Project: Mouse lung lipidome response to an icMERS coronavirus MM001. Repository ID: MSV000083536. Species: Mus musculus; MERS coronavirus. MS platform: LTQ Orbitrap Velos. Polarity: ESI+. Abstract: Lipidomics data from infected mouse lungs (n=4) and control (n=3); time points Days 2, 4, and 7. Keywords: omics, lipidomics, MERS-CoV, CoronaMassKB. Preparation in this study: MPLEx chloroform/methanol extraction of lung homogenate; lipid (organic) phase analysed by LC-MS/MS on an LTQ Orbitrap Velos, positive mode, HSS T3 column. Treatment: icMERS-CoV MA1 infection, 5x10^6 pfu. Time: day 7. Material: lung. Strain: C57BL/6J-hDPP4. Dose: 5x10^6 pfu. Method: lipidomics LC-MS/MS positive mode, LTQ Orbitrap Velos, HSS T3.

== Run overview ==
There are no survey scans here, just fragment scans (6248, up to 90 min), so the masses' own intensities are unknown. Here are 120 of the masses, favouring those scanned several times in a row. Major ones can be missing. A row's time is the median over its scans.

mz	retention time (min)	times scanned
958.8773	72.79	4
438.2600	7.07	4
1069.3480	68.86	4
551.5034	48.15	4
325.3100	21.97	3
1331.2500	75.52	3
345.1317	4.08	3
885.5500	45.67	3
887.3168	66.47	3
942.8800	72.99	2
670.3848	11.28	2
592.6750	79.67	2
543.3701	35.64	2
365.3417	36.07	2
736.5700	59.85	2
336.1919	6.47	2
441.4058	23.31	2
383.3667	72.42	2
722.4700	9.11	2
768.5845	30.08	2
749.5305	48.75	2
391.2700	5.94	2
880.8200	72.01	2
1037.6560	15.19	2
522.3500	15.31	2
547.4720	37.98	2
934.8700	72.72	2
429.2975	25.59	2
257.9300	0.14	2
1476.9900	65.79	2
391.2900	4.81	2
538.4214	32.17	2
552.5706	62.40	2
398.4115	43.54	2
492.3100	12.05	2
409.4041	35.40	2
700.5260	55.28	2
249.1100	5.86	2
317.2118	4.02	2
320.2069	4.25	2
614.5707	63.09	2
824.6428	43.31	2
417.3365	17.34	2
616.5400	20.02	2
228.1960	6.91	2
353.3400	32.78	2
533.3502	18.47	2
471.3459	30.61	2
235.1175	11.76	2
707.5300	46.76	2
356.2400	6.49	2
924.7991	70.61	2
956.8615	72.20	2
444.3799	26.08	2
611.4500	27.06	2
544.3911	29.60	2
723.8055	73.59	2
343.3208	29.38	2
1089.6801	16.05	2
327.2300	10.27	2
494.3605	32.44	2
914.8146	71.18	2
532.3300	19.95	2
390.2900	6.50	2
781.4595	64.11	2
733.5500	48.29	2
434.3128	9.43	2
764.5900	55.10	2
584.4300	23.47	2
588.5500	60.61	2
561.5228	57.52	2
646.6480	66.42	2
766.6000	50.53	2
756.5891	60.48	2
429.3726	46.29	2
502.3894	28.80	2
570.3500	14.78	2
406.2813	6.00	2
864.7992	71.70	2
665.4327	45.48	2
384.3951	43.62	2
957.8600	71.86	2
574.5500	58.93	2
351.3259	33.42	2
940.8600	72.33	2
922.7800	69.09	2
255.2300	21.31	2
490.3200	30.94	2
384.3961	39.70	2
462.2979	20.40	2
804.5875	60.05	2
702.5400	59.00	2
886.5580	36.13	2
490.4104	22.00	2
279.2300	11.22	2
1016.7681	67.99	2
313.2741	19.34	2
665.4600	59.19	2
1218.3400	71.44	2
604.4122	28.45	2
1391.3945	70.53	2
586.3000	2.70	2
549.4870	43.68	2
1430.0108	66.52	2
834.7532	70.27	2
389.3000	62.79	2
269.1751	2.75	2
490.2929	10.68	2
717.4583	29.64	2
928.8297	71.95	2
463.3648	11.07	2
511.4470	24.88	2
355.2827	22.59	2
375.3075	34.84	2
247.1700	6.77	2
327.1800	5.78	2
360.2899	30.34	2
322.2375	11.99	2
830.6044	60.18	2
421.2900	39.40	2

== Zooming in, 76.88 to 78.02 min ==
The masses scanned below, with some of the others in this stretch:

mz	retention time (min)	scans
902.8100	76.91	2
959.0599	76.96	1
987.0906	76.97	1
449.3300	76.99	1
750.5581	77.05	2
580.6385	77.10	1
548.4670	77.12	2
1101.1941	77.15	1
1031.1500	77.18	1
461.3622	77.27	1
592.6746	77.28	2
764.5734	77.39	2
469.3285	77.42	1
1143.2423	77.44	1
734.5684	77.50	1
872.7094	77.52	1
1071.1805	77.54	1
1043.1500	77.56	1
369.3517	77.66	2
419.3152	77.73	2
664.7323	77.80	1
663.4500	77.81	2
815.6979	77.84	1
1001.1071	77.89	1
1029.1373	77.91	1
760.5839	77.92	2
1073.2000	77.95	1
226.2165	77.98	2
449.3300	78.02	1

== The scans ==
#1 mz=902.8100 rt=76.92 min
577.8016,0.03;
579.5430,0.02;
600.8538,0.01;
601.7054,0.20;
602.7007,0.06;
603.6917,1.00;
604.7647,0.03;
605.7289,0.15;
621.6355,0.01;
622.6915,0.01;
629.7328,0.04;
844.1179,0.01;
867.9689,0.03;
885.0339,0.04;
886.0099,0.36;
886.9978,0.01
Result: Ion formula C57H108NO6+; adduct and structure open. A better scan would help confirm this.

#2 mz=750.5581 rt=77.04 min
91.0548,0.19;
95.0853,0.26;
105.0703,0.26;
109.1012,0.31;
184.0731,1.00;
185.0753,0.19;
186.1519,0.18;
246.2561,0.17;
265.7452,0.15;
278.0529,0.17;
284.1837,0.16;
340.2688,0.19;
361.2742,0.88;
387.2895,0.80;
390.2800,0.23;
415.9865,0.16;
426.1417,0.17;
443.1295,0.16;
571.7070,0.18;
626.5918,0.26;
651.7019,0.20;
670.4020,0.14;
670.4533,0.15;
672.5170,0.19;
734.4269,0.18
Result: Low-mass fragments fit 109.1012 C8H13+, 105.0703 C8H9+, 95.0853 C7H11+, 91.0548 C7H7+. No confident formula. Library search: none.

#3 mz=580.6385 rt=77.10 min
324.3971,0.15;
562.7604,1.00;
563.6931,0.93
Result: Tentative composition C39H82NO+.

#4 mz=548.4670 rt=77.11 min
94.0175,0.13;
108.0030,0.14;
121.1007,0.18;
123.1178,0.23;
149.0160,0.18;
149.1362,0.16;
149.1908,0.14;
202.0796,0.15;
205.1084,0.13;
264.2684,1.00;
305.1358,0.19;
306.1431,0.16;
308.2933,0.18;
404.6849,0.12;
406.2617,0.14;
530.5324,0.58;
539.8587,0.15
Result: Tentative composition C34H62NO4+. A better scan would help confirm this.

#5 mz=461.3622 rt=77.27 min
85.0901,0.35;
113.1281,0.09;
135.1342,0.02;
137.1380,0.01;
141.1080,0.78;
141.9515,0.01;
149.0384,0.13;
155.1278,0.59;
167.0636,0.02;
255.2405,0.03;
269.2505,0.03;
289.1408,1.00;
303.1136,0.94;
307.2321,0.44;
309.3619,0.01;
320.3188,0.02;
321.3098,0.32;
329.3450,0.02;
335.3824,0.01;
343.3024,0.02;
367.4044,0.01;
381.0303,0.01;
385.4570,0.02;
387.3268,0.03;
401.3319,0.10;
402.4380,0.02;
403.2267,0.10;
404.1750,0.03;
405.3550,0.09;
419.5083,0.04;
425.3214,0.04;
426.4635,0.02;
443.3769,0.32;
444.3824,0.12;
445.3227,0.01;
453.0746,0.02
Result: Tentative composition C29H49O4+. A better scan would help confirm this. Some main peaks are unassigned, so the spectrum may be mixed.

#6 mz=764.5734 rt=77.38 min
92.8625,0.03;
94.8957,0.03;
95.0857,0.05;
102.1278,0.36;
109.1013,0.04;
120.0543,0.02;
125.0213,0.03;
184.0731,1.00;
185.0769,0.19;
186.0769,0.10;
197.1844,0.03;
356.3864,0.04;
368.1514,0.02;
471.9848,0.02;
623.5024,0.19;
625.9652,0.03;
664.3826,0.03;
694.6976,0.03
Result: Low-mass fragments fit 102.1278 C6H16N+, 95.0857 C7H11+. No confident formula. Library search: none.

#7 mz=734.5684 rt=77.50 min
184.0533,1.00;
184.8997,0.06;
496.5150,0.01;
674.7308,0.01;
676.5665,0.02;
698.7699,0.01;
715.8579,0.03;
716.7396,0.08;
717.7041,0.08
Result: Formula candidates: C40H81NO8P+, score 0.28. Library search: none.

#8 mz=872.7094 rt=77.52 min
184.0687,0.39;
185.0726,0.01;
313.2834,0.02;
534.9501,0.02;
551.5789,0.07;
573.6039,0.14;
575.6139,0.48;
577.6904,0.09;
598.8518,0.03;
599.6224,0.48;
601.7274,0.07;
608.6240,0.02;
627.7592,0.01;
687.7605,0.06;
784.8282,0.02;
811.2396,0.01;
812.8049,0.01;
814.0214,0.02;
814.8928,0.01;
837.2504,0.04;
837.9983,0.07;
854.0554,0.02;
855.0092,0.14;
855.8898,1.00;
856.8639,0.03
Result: Tentative composition C50H99NO8P+.

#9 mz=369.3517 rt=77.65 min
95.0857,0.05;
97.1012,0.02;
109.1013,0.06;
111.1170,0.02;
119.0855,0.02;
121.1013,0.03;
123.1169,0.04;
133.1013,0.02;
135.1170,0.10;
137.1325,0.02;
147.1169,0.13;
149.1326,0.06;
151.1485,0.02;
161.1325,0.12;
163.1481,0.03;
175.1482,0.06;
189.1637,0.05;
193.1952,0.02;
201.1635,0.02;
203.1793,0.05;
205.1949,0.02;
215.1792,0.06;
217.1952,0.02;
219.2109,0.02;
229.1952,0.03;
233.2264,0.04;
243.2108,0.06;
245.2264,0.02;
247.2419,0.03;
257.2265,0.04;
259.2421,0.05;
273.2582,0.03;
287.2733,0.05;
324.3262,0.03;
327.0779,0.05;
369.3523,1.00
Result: Ion formula C27H45+; adduct and structure open. Estimated probability 1.00. Class: Steroids and steroid derivatives.
Annotated peaks:
- 95.0857 C7H11+
- 97.1012 C7H13+
- 109.1013 C8H13+
- 111.1170 C8H15+
- 119.0855 C9H11+
- 121.1013 C9H13+
- 123.1169 C9H15+
- 133.1013 C10H13+
- 135.1170 C10H15+
- 137.1325 C10H17+
- 147.1169 C11H15+
- 149.1326 C11H17+
- 151.1485 C11H19+
- 161.1325 C12H17+
- 163.1481 C12H19+
- 175.1482 C13H19+
- 189.1637 C14H21+
- 193.1952 C14H25+
- 201.1635 C15H21+
- 203.1793 C15H23+
- 205.1949 C15H25+
- 215.1792 C16H23+
- 217.1952 C16H25+
- 219.2109 C16H27+
- 229.1952 C17H25+
- 233.2264 C17H29+
- 243.2108 C18H27+
- 245.2264 C18H29+
- 247.2419 C18H31+
- 257.2265 C19H29+
- 259.2421 C19H31+
- 273.2582 C20H33+ (C7H12 lost)
- 287.2733 C21H35+ (C6H10 lost)
- 369.3523 precursor

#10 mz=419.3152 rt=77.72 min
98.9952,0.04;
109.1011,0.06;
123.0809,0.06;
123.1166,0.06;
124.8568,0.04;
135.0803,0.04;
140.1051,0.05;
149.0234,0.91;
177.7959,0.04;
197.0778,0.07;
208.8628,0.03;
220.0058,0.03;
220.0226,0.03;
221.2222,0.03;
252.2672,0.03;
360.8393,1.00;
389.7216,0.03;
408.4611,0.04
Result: C26H43O4+; most likely C26H42O4 as [M+H]+. No structure assigned.

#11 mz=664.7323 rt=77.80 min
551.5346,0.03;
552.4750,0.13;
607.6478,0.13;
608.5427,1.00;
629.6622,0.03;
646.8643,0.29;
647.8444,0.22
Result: Likely inorganic or metal-containing ion. Estimated probability 0.80.

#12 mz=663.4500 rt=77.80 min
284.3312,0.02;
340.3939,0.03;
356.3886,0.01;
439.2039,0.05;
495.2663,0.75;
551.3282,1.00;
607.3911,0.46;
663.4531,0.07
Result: Likely Tris(2,4-di-tert-butylphenyl)phosphate, CC(C)(C)c1ccc(OP(=O)(Oc2ccc(C(C)(C)C)cc2C(C)(C)C)Oc2ccc(C(C)(C)C)cc2C(C)(C)C)c(C(C)(C)C)c1 (C42H63O4P, [M+H]+). Estimated probability 0.80. Class: Organic phosphoric acids and derivatives.
Annotated peaks:
- 439.2039 C26H32O4P+
- 495.2663 C30H40O4P+
- 551.3282 C34H48O4P+
- 607.3911 C38H56O4P+ (C4H8 lost)
- 663.4531 precursor
Structure candidates for C42H63O4P [M+H]+, most likely first:
- Tris(2,4-di-tert-butylphenyl)phosphate, CC(C)(C)c1ccc(OP(=O)(Oc2ccc(C(C)(C)C)cc2C(C)(C)C)Oc2ccc(C(C)(C)C)cc2C(C)(C)C)c(C(C)(C)C)c1 (80%)
- tris(3,5-ditert-butylphenyl) phosphate, CC(C)(C)c1cc(OP(=O)(Oc2cc(C(C)(C)C)cc(C(C)(C)C)c2)Oc2cc(C(C)(C)C)cc(C(C)(C)C)c2)cc(C(C)(C)C)c1 (4%)
- not listed (16%)

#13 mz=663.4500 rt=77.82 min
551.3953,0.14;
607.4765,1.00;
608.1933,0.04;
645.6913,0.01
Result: Ion formula C42H64O4P+; adduct and structure open. A better scan would help confirm this.

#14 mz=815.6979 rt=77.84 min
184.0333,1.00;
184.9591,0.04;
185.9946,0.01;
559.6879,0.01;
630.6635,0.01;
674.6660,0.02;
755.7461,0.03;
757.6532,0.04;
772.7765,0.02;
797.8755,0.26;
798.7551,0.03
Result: Tentative composition C47H96N2O6P+. Some main peaks are unassigned, so the spectrum may be mixed.

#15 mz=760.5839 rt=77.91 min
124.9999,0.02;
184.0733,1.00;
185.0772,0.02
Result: C42H83NO8P+; most likely C42H82NO8P as [M+H]+. No structure assigned. Estimated probability 0.96. Class: Glycerophospholipids.
Annotated peaks:
- 184.0733 C5H15NO4P+

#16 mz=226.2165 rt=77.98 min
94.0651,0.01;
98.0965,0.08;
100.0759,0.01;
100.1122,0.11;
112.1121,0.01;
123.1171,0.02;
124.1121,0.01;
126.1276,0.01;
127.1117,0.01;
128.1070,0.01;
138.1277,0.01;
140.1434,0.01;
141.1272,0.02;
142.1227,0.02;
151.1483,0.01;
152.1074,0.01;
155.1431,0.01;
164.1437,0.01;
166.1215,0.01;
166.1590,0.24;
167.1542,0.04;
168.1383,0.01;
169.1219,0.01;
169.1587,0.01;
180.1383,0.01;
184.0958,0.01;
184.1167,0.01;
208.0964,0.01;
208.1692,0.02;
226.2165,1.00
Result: C14H28NO+; most likely C14H27NO as [M+H]+. No structure assigned. Estimated probability 0.86.
Annotated peaks:
- 94.0651 C6H8N+
- 98.0965 C6H12N+
- 100.0759 C5H10NO+
- 100.1122 C6H14N+
- 123.1171 C9H15+
- 124.1121 C8H14N+
- 126.1276 C8H16N+
- 127.1117 C8H15O+ (C6H13N lost)
- 141.1272 C9H17O+ (C5H11N lost)
- 142.1227 C8H16NO+ (C6H12 lost)
- 164.1437 C11H18N+
- 166.1590 C11H20N+ (C3H8O lost)
- 168.1383 C10H18NO+ (C4H10 lost)
- 226.2165 precursor

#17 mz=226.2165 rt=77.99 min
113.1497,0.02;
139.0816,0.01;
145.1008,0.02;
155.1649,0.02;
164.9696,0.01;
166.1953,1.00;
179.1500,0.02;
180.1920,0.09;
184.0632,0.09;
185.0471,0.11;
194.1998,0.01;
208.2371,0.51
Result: Ion formula C14H28NO+; adduct and structure open. A better scan would help confirm this. Some main peaks are unassigned, so the spectrum may be mixed.

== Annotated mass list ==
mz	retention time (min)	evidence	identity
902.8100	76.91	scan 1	probably C57H108NO6+
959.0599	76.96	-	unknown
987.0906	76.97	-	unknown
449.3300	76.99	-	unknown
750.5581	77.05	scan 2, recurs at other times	unknown (perhaps background, or a peak's tail)
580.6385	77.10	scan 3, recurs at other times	tentatively C39H82NO+ (perhaps background, or a peak's tail)
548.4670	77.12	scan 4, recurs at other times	tentatively C34H62NO4+ (perhaps background, or a peak's tail)
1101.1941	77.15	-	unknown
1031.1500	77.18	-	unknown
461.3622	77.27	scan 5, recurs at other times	tentatively C29H49O4+ (the spectrum may be mixed) (perhaps background, or a peak's tail)
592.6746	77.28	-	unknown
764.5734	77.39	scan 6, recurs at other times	unknown (perhaps background, or a peak's tail)
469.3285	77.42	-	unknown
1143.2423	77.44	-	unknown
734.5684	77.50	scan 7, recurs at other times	unknown (perhaps background, or a peak's tail)
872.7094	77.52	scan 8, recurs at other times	tentatively C50H99NO8P+ (perhaps background, or a peak's tail)
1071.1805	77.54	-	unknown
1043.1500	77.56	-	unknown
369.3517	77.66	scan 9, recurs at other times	C27H45+ (perhaps background, or a peak's tail)
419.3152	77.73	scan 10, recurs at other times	probably C26H42O4 [M+H]+ (perhaps background, or a peak's tail)
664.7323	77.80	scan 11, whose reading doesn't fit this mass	unknown
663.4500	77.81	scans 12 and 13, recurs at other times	likely Tris(2,4-di-tert-butylphenyl)phosphate, C42H63O4P [M+H]+, usually a lab contaminant (perhaps background, or a peak's tail)
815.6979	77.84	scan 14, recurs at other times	tentatively C47H96N2O6P+ (the spectrum may be mixed) (perhaps background, or a peak's tail)
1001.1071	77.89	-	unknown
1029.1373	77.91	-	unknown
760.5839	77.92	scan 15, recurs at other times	probably C42H82NO8P [M+H]+ (perhaps background, or a peak's tail)
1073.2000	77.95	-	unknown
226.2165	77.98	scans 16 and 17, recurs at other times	probably C14H27NO [M+H]+ (perhaps background, or a peak's tail)
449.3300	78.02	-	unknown